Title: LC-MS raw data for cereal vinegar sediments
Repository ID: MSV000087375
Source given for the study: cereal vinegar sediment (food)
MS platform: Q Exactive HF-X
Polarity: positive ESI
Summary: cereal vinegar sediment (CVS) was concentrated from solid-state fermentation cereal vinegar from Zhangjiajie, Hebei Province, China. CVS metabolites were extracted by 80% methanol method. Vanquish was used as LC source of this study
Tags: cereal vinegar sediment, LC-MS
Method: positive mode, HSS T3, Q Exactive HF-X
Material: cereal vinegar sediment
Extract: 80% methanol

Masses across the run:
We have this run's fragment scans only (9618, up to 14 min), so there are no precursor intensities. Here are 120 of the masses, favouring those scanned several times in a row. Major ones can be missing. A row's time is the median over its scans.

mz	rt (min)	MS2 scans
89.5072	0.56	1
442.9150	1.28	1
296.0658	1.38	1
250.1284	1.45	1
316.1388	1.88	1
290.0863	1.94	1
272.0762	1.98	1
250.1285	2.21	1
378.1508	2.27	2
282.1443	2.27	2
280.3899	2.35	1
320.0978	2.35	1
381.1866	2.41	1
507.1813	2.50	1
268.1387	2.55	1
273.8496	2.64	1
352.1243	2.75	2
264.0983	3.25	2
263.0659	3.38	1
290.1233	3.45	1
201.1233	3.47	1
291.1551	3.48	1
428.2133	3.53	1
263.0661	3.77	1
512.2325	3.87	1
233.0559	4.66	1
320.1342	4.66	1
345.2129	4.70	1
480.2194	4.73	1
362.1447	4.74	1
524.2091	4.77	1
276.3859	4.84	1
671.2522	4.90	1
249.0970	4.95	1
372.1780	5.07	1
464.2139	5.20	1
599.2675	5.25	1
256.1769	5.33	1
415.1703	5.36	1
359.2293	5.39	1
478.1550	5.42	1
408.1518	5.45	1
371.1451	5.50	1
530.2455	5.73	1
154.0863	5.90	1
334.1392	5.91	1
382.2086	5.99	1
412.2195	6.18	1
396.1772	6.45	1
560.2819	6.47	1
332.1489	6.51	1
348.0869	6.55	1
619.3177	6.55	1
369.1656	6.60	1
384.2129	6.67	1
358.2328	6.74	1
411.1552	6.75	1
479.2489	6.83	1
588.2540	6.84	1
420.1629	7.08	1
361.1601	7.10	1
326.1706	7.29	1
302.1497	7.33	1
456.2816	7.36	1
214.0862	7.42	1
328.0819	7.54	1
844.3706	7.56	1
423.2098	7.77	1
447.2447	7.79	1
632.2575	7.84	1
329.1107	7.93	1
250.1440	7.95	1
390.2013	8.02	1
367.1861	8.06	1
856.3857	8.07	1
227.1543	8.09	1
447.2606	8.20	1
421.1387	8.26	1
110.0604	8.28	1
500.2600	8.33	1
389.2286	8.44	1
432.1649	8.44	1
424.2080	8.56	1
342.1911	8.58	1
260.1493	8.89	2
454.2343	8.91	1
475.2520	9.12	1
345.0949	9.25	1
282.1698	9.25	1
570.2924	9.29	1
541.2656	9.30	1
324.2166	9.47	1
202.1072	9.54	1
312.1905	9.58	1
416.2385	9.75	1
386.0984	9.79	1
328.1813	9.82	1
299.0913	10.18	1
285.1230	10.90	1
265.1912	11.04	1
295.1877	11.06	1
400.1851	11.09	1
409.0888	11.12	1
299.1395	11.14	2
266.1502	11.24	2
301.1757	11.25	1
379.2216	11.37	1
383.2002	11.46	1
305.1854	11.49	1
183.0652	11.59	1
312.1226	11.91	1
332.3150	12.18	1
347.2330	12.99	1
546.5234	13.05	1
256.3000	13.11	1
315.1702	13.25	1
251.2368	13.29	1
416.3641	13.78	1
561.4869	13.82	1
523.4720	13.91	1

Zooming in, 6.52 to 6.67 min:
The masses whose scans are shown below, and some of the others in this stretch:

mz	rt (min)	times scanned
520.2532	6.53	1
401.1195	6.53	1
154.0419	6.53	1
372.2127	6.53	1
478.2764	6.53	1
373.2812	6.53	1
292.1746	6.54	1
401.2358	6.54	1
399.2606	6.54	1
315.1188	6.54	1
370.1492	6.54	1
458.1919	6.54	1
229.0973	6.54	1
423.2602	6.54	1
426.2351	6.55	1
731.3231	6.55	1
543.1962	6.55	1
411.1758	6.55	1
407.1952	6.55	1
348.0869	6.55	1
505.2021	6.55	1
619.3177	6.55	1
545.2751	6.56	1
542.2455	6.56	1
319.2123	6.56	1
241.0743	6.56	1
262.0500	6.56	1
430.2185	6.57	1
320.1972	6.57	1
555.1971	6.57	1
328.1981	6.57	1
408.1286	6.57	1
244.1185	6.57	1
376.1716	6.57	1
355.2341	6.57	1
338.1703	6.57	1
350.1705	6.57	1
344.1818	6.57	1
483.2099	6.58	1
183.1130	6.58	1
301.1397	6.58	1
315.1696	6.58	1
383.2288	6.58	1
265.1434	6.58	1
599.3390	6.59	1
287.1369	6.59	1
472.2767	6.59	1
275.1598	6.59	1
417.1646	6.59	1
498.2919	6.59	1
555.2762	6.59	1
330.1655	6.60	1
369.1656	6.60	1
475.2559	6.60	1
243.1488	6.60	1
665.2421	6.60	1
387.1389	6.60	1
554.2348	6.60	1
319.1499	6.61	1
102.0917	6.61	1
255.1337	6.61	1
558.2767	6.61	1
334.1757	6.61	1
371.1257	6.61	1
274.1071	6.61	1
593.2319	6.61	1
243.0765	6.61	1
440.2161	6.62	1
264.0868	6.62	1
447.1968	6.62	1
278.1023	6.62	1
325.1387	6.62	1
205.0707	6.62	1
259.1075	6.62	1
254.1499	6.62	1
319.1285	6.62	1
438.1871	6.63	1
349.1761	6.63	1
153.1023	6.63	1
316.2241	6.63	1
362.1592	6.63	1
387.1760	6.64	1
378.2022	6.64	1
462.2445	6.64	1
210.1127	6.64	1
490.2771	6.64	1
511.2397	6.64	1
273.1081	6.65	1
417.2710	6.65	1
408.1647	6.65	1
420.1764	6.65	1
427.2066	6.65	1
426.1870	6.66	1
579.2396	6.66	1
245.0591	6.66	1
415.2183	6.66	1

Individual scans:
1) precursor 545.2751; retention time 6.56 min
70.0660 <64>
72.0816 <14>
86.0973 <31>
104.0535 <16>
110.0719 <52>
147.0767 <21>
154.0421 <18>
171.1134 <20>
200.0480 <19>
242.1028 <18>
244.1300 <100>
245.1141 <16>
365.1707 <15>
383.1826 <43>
Small ions: 171.1134 C8H15N2O2+, 147.0767 C5H11N2O3+, 110.0719 C5H8N3+, 86.0973 C5H12N+, 72.0816 C4H10N+, 70.0660 C4H8N+. Often a marker: 110.0719 (histidine immonium), 86.0973 (leucine or isoleucine immonium), 70.0660 (proline immonium); isomers are possible. No formula scored well. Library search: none.

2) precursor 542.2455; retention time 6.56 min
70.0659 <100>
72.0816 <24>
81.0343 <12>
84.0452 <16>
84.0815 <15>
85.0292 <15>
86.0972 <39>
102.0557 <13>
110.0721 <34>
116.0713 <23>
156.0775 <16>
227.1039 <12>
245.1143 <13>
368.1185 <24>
Small ions: 156.0775 C6H10N3O2+, 116.0713 C5H10NO2+, 110.0721 C5H8N3+, 102.0557 C4H8NO2+, 86.0972 C5H12N+, 85.0292 C4H5O2+, 84.0815 C5H10N+, 84.0452 C4H6NO+, 81.0343 C5H5O+, 72.0816 C4H10N+, 70.0659 C4H8N+. Often a marker: 110.0721 (histidine immonium), 86.0972 (leucine or isoleucine immonium), 84.0452 (glutamate or glutamine fragment); isomers are possible. Tentative formulas, best first: C23H36N5O10+ 0.13. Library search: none.

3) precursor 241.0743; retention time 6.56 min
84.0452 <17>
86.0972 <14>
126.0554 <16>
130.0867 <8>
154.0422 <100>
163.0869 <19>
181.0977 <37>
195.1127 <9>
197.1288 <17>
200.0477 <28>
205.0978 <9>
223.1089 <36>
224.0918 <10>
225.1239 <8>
Small ions: 126.0554 C6H8NO2+, 86.0972 C5H12N+, 84.0452 C4H6NO+. Often a marker: 84.0452 (glutamate or glutamine fragment); isomers are possible. No formula scored well. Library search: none.

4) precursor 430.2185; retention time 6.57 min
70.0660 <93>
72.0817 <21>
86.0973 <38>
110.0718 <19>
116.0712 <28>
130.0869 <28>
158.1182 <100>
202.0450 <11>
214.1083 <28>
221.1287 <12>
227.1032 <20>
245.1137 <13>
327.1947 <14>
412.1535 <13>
Likely formula C19H31N3O8 ([M+H]+, ion C19H32N3O8+). Estimated probability 0.96.
Peak assignments:
  70.0660: C4H8N+
  72.0817: C4H10N+
  86.0973: C5H12N+
  110.0718: C5H8N3+
  116.0712: C5H10NO2+
  130.0869: C6H12NO2+
  158.1182: C8H16NO2+
  214.1083: C10H16NO4+
  221.1287: C12H17N2O2+
  227.1032: C10H15N2O4+
  245.1137: C10H17N2O5+

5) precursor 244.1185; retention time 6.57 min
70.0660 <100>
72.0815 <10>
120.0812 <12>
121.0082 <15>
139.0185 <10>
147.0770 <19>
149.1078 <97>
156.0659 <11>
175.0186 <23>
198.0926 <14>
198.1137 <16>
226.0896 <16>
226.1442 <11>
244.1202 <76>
Tentative composition C11H18NO5+. This scan alone may not settle the call.

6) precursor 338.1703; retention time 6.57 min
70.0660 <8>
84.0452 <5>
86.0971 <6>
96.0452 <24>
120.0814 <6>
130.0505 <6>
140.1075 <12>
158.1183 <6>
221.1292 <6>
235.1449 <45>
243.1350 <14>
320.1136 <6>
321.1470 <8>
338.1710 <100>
Tentative composition C16H24N3O5+. Estimated probability 0.53.
Peak assignments:
  70.0660: C4H8N+
  84.0452: C4H6NO+
  86.0971: C5H12N+
  96.0452: C5H6NO+
  120.0814: C8H10N+
  130.0505: C5H8NO3+
  140.1075: C8H14NO+
  158.1183: C8H16NO2+
  221.1292: C12H17N2O2+
  235.1449: C13H19N2O2+
  243.1350: C11H19N2O4+ loss of C5H5NO
  321.1470: C16H21N2O5+ loss of NH3
  338.1710: precursor

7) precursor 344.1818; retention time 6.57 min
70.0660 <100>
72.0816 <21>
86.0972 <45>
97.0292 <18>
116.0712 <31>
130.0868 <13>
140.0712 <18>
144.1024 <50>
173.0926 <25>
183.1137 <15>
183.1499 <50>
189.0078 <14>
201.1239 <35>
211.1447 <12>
Likely formula C15H25N3O6 ([M+H]+, ion C15H26N3O6+). Estimated probability 0.72.
Peak assignments:
  70.0660: C4H8N+
  72.0816: C4H10N+
  86.0972: C5H12N+
  97.0292: C5H5O2+
  116.0712: C5H10NO2+
  130.0868: C6H12NO2+
  140.0712: C7H10NO2+
  144.1024: C7H14NO2+
  173.0926: C7H13N2O3+
  183.1137: C9H15N2O2+
  183.1499: C10H19N2O+
  201.1239: C9H17N2O3+
  211.1447: C11H19N2O2+

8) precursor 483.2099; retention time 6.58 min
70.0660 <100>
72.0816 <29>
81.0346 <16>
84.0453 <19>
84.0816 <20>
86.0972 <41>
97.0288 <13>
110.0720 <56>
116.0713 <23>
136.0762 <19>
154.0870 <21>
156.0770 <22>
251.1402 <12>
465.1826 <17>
Small ions: 156.0770 C6H10N3O2+, 154.0870 C8H12NO2+, 136.0762 C8H10NO+, 116.0713 C5H10NO2+, 110.0720 C5H8N3+, 97.0288 C5H5O2+, 86.0972 C5H12N+, 84.0816 C5H10N+, 84.0453 C4H6NO+, 72.0816 C4H10N+, 70.0660 C4H8N+. Often a marker: 136.0762 (tyrosine immonium), 110.0720 (histidine immonium), 86.0972 (leucine or isoleucine immonium); isomers are possible. No formula scored well. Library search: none.

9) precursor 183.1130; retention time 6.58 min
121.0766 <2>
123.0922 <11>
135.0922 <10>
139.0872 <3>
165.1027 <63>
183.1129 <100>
Ion formula C9H15N2O2+; adduct and structure open. May be an in-source fragment. Estimated probability 0.99.
Peak assignments:
  123.0922: C7H11N2+ loss of C2H4O2
  135.0922: C8H11N2+ loss of CH4O2
  139.0872: C7H11N2O+ loss of C2H4O
  165.1027: C9H13N2O+ loss of H2O
  183.1129: precursor

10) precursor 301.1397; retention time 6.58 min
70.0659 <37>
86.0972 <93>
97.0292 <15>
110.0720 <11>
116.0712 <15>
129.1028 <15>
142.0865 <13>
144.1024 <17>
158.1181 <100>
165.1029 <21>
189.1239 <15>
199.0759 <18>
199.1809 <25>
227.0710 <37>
Tentative composition C13H21N2O6+. This ion alone may not settle the call. Estimated probability 0.73.
Peak assignments:
  70.0659: C4H8N+
  86.0972: C5H12N+
  97.0292: C5H5O2+
  116.0712: C5H10NO2+
  129.1028: C6H13N2O+
  142.0865: C7H12NO2+
  144.1024: C7H14NO2+
  158.1181: C8H16NO2+
  165.1029: C9H13N2O+
  189.1239: C8H17N2O3+

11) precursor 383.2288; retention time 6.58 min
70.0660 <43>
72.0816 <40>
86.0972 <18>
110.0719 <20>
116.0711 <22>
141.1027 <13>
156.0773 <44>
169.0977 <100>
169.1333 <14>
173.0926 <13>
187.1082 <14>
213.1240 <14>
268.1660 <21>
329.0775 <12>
Likely formula C18H30N4O5 ([M+H]+, ion C18H31N4O5+). Estimated probability 1.00.
Peak assignments:
  70.0660: C4H8N+
  72.0816: C4H10N+
  86.0972: C5H12N+
  110.0719: C5H8N3+
  116.0711: C5H10NO2+
  141.1027: C7H13N2O+
  156.0773: C6H10N3O2+
  169.0977: C8H13N2O2+
  173.0926: C7H13N2O3+
  187.1082: C8H15N2O3+
  213.1240: C10H17N2O3+
  268.1660: C13H22N3O3+

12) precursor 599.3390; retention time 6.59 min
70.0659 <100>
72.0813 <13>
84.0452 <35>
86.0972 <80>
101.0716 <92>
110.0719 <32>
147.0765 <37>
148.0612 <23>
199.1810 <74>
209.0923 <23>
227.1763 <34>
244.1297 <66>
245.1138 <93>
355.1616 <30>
Likely formula C27H46N6O9 ([M+H]+, ion C27H47N6O9+). Estimated probability 1.00.
Peak assignments:
  70.0659: C4H8N+
  72.0813: C4H10N+
  84.0452: C4H6NO+
  86.0972: C5H12N+
  101.0716: C4H9N2O+
  110.0719: C5H8N3+
  147.0765: C5H11N2O3+
  148.0612: C5H10NO4+
  199.1810: C11H23N2O+
  209.0923: C10H13N2O3+
  227.1763: C12H23N2O2+
  244.1297: C10H18N3O4+
  245.1138: C10H17N2O5+
  355.1616: C15H23N4O6+

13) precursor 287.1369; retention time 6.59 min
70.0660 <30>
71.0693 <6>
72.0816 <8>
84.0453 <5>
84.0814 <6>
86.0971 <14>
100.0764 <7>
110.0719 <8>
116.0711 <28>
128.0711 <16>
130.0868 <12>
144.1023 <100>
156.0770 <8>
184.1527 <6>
Tentative composition C14H20N2NaO3+. Estimated probability 0.66.
Peak assignments:
  70.0660: C4H8N+
  72.0816: C4H10N+
  84.0453: C4H6NO+
  84.0814: C5H10N+
  86.0971: C5H12N+
  100.0764: C5H10NO+
  116.0711: C5H10NO2+
  128.0711: C6H10NO2+
  130.0868: C6H12NO2+
  144.1023: C7H14NO2+
Candidates for C14H20N2O3 [M+Na]+, with the chance of each:
  0.09 Vorinostat, O=C(CCCCCCC(=O)Nc1ccccc1)NO
  0.07 Propacetamol, CCN(CC)CC(=O)Oc1ccc(NC(C)=O)cc1
  0.84 something else

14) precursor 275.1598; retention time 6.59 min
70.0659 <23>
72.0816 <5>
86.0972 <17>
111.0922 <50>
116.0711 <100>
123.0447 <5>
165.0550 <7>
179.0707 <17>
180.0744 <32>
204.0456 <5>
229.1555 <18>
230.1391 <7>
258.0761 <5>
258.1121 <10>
Likely formula C12H22N2O5 ([M+H]+, ion C12H23N2O5+). Estimated probability 1.00.
Peak assignments:
  70.0659: C4H8N+
  72.0816: C4H10N+
  86.0972: C5H12N+
  111.0922: C6H11N2+
  116.0711: C5H10NO2+
  123.0447: C7H7O2+
  165.0550: C9H9O3+
  179.0707: C10H11O3+
  229.1555: C11H21N2O3+ loss of CH2O2
  230.1391: C11H20NO4+ loss of CH3NO

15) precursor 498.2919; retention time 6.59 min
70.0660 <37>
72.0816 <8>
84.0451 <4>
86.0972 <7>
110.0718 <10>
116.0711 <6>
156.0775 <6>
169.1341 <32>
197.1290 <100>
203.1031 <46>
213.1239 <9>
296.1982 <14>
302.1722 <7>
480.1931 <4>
Likely formula C23H39N5O7 ([M+H]+, ion C23H40N5O7+). Estimated probability 0.99.
Peak assignments:
  70.0660: C4H8N+
  72.0816: C4H10N+
  84.0451: C4H6NO+
  86.0972: C5H12N+
  110.0718: C5H8N3+
  116.0711: C5H10NO2+
  156.0775: C6H10N3O2+
  169.1341: C9H17N2O+
  197.1290: C10H17N2O2+
  203.1031: C8H15N2O4+
  213.1239: C10H17N2O3+
  296.1982: C15H26N3O3+
  302.1722: C13H24N3O5+

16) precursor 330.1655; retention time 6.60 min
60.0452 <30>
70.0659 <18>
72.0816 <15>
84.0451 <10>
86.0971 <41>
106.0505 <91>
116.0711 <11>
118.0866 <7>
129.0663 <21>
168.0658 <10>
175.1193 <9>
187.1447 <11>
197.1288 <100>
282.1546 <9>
Ion formula C14H24N3O6+; adduct and structure open. Estimated probability 1.00.
Peak assignments:
  60.0452: C2H6NO+
  70.0659: C4H8N+
  72.0816: C4H10N+
  84.0451: C4H6NO+
  86.0971: C5H12N+
  106.0505: C3H8NO3+
  116.0711: C5H10NO2+
  118.0866: C5H12NO2+
  129.0663: C5H9N2O2+
  168.0658: C8H10NO3+
  187.1447: C9H19N2O2+
  197.1288: C10H17N2O2+

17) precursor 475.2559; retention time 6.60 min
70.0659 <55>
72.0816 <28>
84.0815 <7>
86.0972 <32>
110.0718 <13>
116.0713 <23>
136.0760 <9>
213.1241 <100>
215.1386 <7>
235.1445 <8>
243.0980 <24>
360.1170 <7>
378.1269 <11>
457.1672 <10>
Likely formula C24H34N4O6 ([M+H]+, ion C24H35N4O6+). Estimated probability 0.99.
Peak assignments:
  70.0659: C4H8N+
  72.0816: C4H10N+
  84.0815: C5H10N+
  86.0972: C5H12N+
  110.0718: C5H8N3+
  116.0713: C5H10NO2+
  136.0760: C8H10NO+
  213.1241: C10H17N2O3+
  235.1445: C13H19N2O2+
  243.0980: C10H15N2O5+

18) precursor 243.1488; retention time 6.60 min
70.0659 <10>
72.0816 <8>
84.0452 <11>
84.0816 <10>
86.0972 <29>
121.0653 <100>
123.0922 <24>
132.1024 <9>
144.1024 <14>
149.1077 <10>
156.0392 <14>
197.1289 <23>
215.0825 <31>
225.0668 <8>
Tentative composition C15H19N2O+. The call may need more than this one scan. Estimated probability 0.77.
Peak assignments:
  70.0659: C4H8N+
  72.0816: C4H10N+
  84.0452: C4H6NO+
  84.0816: C5H10N+
  86.0972: C5H12N+
  121.0653: C8H9O+
  123.0922: C7H11N2+
  149.1077: C9H13N2+ loss of C6H6O

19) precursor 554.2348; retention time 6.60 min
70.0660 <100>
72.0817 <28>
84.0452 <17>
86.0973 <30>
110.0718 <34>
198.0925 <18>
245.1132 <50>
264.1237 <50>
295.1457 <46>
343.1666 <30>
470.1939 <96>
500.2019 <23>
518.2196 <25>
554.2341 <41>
Likely formula C25H35N3O11 ([M+H]+, ion C25H36N3O11+). Estimated probability 0.96.
Peak assignments:
  70.0660: C4H8N+
  72.0817: C4H10N+
  84.0452: C4H6NO+
  86.0973: C5H12N+
  110.0718: C5H8N3+
  198.0925: C13H12NO+
  264.1237: C14H18NO4+
  295.1457: C18H19N2O2+
  343.1666: C19H23N2O4+
  470.1939: C24H28N3O7+
  500.2019: C22H32N2O11+•
  554.2341: precursor

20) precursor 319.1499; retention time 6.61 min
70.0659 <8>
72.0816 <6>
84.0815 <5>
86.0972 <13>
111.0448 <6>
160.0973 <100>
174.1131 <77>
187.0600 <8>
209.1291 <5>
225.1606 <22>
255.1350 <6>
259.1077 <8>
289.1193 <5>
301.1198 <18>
Tentative composition C13H23N2O7+. This ion alone may not settle the call. Estimated probability 0.58.
Peak assignments:
  70.0659: C4H8N+
  72.0816: C4H10N+
  84.0815: C5H10N+
  86.0972: C5H12N+
  111.0448: C6H7O2+
  160.0973: C7H14NO3+
  174.1131: C8H16NO3+
  187.0600: C8H11O5+
  209.1291: C11H17N2O2+
  255.1350: C12H19N2O4+ loss of CH2O2 + H2O

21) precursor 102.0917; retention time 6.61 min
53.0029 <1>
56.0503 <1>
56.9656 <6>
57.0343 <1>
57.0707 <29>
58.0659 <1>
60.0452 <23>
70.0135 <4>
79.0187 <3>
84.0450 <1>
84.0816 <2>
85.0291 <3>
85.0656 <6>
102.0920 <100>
Ion formula C5H12NO+; adduct and structure open. Estimated probability 1.00.
Peak assignments:
  57.0707: C4H9+ loss of CH3NO
  60.0452: C2H6NO+ loss of C3H6
  84.0816: C5H10N+ loss of H2O
  85.0656: C5H9O+ loss of NH3
  102.0920: precursor

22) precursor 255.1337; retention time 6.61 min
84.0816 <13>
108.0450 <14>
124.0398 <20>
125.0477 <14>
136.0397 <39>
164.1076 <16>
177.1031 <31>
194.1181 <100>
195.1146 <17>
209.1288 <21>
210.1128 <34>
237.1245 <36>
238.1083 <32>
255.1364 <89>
Likely formula C12H18N2O4 ([M+H]+, ion C12H19N2O4+). Estimated probability 0.83.
Peak assignments:
  84.0816: C5H10N+
  108.0450: C6H6NO+
  124.0398: C6H6NO2+
  125.0477: C6H7NO2+•
  136.0397: C7H6NO2+
  164.1076: C10H14NO+ loss of C2H5NO3
  177.1031: C10H13N2O+ loss of C2H6O3
  194.1181: C11H16NO2+ loss of CH3NO2
  195.1146: C10H15N2O2+ loss of C2H4O2
  209.1288: C11H17N2O2+ loss of CH2O2
  210.1128: C11H16NO3+ loss of CH3NO
  237.1245: C12H17N2O3+ loss of H2O
  238.1083: C12H16NO4+ loss of NH3
  255.1364: precursor
Candidates for C12H18N2O4 [M+H]+, with the chance of each:
  0.06 CCC(C)C(NC(=O)c1ccc(CN)o1)C(=O)O
  0.04 Furosine, NC(CCCCNCC(=O)c1ccco1)C(=O)O
  0.90 something else

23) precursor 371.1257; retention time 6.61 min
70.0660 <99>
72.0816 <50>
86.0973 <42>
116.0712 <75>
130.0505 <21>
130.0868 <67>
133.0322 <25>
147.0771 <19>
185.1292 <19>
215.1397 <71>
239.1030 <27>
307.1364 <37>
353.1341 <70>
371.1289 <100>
Small ions: 147.0771 C5H11N2O3+, 130.0868 C6H12NO2+, 130.0505 C5H8NO3+, 116.0712 C5H10NO2+, 86.0973 C5H12N+, 72.0816 C4H10N+, 70.0660 C4H8N+. Often a marker: 86.0973 (leucine or isoleucine immonium), 70.0660 (proline immonium); isomers are possible. No formula scored well. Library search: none.

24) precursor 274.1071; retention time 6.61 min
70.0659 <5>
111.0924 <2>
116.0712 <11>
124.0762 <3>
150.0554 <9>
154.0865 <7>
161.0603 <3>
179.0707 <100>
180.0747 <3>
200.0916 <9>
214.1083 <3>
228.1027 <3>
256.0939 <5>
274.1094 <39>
Ion formula C15H16NO4+; adduct and structure open. Estimated probability 0.98.
Peak assignments:
  70.0659: C4H8N+
  116.0712: C5H10NO2+
  150.0554: C8H8NO2+
  154.0865: C8H12NO2+
  179.0707: C10H11O3+ loss of C5H5NO
  274.1094: precursor

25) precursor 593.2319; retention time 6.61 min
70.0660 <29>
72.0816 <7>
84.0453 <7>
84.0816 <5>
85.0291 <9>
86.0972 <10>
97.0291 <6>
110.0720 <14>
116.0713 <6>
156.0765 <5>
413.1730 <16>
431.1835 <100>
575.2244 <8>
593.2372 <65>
Small ions: 116.0713 C5H10NO2+, 110.0720 C5H8N3+, 97.0291 C5H5O2+, 86.0972 C5H12N+, 85.0291 C4H5O2+, 84.0816 C5H10N+, 84.0453 C4H6NO+, 72.0816 C4H10N+, 70.0660 C4H8N+. Often a marker: 70.0660 (proline immonium); isomers are possible. No formula scored well. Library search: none.

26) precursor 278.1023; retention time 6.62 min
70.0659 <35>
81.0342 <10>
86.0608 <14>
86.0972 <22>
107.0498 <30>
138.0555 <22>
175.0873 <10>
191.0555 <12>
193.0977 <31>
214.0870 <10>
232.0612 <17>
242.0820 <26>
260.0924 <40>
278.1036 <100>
Ion formula C14H16NO5+; adduct and structure open. Estimated probability 0.98.
Peak assignments:
  70.0659: C4H8N+
  81.0342: C5H5O+
  86.0608: C4H8NO+
  107.0498: C7H7O+
  138.0555: C7H8NO2+
  214.0870: C13H12NO2+ loss of CH2O2 + H2O
  232.0612: C12H10NO4+ loss of C2H6O
  242.0820: C14H12NO3+ loss of 2 H2O
  260.0924: C14H14NO4+ loss of H2O
  278.1036: precursor

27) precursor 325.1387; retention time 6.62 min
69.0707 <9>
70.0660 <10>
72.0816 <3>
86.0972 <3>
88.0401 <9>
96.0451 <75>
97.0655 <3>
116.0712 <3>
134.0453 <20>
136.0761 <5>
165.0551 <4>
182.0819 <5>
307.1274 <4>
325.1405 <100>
Ion formula C15H21N2O6+; adduct and structure open. Estimated probability 1.00.
Peak assignments:
  69.0707: C5H9+
  70.0660: C4H8N+
  72.0816: C4H10N+
  86.0972: C5H12N+
  88.0401: C3H6NO2+
  96.0451: C5H6NO+
  97.0655: C6H9O+
  116.0712: C5H10NO2+
  134.0453: C4H8NO4+
  136.0761: C8H10NO+
  165.0551: C9H9O3+
  182.0819: C9H12NO3+
  325.1405: precursor

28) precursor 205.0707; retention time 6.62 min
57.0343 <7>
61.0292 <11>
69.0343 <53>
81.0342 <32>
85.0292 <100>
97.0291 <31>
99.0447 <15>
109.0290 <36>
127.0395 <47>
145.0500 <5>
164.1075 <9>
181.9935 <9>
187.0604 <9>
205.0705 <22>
Ion formula C8H13O6+; adduct and structure open. Estimated probability 1.00.
Peak assignments:
  57.0343: C3H5O+
  61.0292: C2H5O2+
  69.0343: C4H5O+
  81.0342: C5H5O+
  85.0292: C4H5O2+
  97.0291: C5H5O2+
  99.0447: C5H7O2+
  109.0290: C6H5O2+
  127.0395: C6H7O3+ loss of C2H6O3
  145.0500: C6H9O4+ loss of C2H4O2
  187.0604: C8H11O5+ loss of H2O
  205.0705: precursor

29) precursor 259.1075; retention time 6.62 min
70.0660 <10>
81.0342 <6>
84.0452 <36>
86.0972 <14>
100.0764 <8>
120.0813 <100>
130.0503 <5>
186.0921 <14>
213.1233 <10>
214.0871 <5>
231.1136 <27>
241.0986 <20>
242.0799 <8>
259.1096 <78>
Ion formula C14H15N2O3+; adduct and structure open. Estimated probability 1.00.
Peak assignments:
  70.0660: C4H8N+
  81.0342: C5H5O+
  84.0452: C4H6NO+
  100.0764: C5H10NO+
  120.0813: C8H10N+
  130.0503: C5H8NO3+
  186.0921: C12H12NO+ loss of C2H3NO2
  214.0871: C13H12NO2+ loss of CH3NO
  231.1136: C13H15N2O2+ loss of CO
  241.0986: C14H13N2O2+ loss of H2O
  259.1096: precursor

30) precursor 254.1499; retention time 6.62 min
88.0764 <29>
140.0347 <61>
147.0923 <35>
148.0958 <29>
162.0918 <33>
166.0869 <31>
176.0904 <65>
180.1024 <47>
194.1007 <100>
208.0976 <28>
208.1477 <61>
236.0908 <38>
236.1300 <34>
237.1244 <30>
Precursor loses NH3 to 237.1244. Small ions: 147.0923 C9H11N2+, 140.0347 C6H6NO3+, 88.0764 C4H10NO+. No formula scored well. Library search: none.

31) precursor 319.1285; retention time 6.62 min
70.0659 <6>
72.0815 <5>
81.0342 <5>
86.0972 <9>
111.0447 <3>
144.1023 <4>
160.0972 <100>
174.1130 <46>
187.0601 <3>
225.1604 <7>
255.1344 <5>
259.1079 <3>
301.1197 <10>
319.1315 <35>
Ion formula C16H19N2O5+; adduct and structure open. This ion alone may not settle the call. Estimated probability 0.93.
Peak assignments:
  70.0659: C4H8N+
  72.0815: C4H10N+
  81.0342: C5H5O+
  86.0972: C5H12N+
  160.0972: C7H14NO3+
  301.1197: C16H17N2O4+ loss of H2O
  319.1315: precursor

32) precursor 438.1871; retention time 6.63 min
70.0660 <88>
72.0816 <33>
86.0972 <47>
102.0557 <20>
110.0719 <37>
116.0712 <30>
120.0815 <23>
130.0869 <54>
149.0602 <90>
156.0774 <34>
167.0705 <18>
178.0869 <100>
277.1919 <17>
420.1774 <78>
Tentative composition C20H28N3O8+. This ion alone may not settle the call. Estimated probability 0.68.
Peak assignments:
  70.0660: C4H8N+
  72.0816: C4H10N+
  86.0972: C5H12N+
  102.0557: C4H8NO2+
  110.0719: C5H8N3+
  116.0712: C5H10NO2+
  120.0815: C8H10N+
  130.0869: C6H12NO2+
  149.0602: C9H9O2+
  156.0774: C6H10N3O2+
  167.0705: C9H11O3+
  178.0869: C10H12NO2+
  277.1919: C16H25N2O2+
  420.1774: C20H26N3O7+ loss of H2O

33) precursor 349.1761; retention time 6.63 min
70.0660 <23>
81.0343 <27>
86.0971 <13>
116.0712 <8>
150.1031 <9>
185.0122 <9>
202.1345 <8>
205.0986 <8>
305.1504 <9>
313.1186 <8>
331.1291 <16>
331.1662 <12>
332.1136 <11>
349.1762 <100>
Likely formula C18H24N2O5 ([M+H]+, ion C18H25N2O5+). This scan alone may not settle the call. Estimated probability 0.75.
Peak assignments:
  70.0660: C4H8N+
  81.0343: C5H5O+
  86.0971: C5H12N+
  116.0712: C5H10NO2+
  205.0986: C11H13N2O2+
  305.1504: C16H21N2O4+ loss of C2H4O
  331.1662: C18H23N2O4+ loss of H2O
  349.1762: precursor
Candidates for C18H24N2O5 [M+H]+, with the chance of each:
  0.36 Enalaprilat, CC(NC(CCc1ccccc1)C(=O)O)C(=O)N1CCCC1C(=O)O
  0.64 something else

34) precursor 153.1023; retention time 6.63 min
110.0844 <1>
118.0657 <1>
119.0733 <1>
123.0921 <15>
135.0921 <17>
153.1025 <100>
Ion formula C8H13N2O+; adduct and structure open. Estimated probability 1.00.
Peak assignments:
  118.0657: C8H8N+ loss of H2O + NH3
  123.0921: C7H11N2+ loss of CH2O
  135.0921: C8H11N2+ loss of H2O
  153.1025: precursor

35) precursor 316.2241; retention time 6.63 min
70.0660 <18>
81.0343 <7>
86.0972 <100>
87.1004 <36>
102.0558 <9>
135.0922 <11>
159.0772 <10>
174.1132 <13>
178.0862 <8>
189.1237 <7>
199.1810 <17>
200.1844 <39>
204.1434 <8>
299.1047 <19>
Small ions: 174.1132 C8H16NO3+, 159.0772 C6H11N2O3+, 102.0558 C4H8NO2+, 86.0972 C5H12N+, 81.0343 C5H5O+, 70.0660 C4H8N+. Often a marker: 86.0972 (leucine or isoleucine immonium), 70.0660 (proline immonium); isomers are possible. No formula scored well. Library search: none.

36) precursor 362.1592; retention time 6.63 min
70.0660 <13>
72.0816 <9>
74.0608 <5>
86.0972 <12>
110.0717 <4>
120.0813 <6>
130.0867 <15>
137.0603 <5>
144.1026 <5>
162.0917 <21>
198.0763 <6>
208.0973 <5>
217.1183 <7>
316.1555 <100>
Tentative composition C19H24NO6+. Estimated probability 0.72.
Peak assignments:
  70.0660: C4H8N+
  72.0816: C4H10N+
  74.0608: C3H8NO+
  86.0972: C5H12N+
  120.0813: C8H10N+
  130.0867: C6H12NO2+
  137.0603: C8H9O2+
  144.1026: C7H14NO2+
  162.0917: C10H12NO+
  198.0763: C9H12NO4+
  208.0973: C11H14NO3+
  316.1555: C18H22NO4+ loss of CH2O2

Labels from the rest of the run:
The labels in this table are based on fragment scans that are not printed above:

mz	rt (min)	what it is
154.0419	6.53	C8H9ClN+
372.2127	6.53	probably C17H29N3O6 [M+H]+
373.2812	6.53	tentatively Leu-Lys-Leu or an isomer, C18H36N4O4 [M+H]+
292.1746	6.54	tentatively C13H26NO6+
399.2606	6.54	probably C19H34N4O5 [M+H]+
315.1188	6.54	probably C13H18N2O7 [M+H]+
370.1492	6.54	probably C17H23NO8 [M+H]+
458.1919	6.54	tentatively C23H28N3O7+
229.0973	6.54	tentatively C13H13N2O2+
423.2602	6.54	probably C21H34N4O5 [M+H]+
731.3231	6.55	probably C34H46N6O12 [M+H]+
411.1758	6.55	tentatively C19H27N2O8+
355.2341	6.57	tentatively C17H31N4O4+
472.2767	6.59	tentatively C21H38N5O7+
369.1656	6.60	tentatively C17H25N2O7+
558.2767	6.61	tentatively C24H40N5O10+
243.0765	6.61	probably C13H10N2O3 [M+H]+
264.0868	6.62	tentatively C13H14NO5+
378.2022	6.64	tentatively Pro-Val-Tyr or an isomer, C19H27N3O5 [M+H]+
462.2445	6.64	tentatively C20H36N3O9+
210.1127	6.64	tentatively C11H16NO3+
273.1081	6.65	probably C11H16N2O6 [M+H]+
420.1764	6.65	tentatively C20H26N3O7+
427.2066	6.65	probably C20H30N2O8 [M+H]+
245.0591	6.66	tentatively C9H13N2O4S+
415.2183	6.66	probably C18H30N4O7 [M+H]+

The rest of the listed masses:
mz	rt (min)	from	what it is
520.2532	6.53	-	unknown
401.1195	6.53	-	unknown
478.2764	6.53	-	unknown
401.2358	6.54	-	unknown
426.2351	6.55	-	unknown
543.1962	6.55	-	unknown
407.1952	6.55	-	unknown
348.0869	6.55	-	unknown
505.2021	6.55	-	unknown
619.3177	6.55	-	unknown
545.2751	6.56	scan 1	unknown
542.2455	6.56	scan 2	unknown
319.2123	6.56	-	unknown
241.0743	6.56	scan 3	unknown
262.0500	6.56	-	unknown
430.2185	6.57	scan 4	probably C19H31N3O8 [M+H]+
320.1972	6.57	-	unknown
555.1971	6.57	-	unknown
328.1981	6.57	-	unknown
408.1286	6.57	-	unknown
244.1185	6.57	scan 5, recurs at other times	tentatively C11H18NO5+ (perhaps background, or a peak's tail)
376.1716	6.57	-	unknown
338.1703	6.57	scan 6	tentatively C16H24N3O5+
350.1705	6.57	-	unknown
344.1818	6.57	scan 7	probably C15H25N3O6 [M+H]+
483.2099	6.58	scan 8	unknown
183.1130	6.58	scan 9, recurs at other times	C9H15N2O2+ (perhaps background, or a peak's tail)
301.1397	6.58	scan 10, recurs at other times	tentatively C13H21N2O6+ (perhaps background, or a peak's tail)
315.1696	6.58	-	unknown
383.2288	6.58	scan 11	probably C18H30N4O5 [M+H]+
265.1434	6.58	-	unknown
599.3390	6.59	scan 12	probably C27H46N6O9 [M+H]+
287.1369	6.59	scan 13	tentatively C14H20N2NaO3+
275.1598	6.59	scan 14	probably C12H22N2O5 [M+H]+
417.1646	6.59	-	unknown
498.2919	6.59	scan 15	probably C23H39N5O7 [M+H]+
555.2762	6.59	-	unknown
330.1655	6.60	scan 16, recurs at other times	C14H24N3O6+ (perhaps background, or a peak's tail)
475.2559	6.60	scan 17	probably C24H34N4O6 [M+H]+
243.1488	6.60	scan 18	tentatively C15H19N2O+
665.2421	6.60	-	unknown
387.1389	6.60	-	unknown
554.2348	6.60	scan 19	probably C25H35N3O11 [M+H]+
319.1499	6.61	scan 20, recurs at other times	tentatively C13H23N2O7+ (perhaps background, or a peak's tail)
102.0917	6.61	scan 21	C5H12NO+
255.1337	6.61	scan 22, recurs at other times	probably C12H18N2O4 [M+H]+ (perhaps background, or a peak's tail)
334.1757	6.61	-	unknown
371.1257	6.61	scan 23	unknown
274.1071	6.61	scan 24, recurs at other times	C15H16NO4+ (perhaps background, or a peak's tail)
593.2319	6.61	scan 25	unknown
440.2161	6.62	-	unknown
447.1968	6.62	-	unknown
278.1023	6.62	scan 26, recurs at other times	C14H16NO5+ (perhaps background, or a peak's tail)
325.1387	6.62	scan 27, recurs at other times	C15H21N2O6+ (perhaps background, or a peak's tail)
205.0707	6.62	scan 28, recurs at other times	C8H13O6+ (perhaps background, or a peak's tail)
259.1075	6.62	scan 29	C14H15N2O3+
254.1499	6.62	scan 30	unknown
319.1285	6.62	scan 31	probably C16H19N2O5+
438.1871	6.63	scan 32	tentatively C20H28N3O8+
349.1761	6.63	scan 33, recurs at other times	probably C18H24N2O5 [M+H]+ (perhaps background, or a peak's tail)
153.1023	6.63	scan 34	C8H13N2O+
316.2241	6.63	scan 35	unknown
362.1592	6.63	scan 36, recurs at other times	tentatively C19H24NO6+ (perhaps background, or a peak's tail)
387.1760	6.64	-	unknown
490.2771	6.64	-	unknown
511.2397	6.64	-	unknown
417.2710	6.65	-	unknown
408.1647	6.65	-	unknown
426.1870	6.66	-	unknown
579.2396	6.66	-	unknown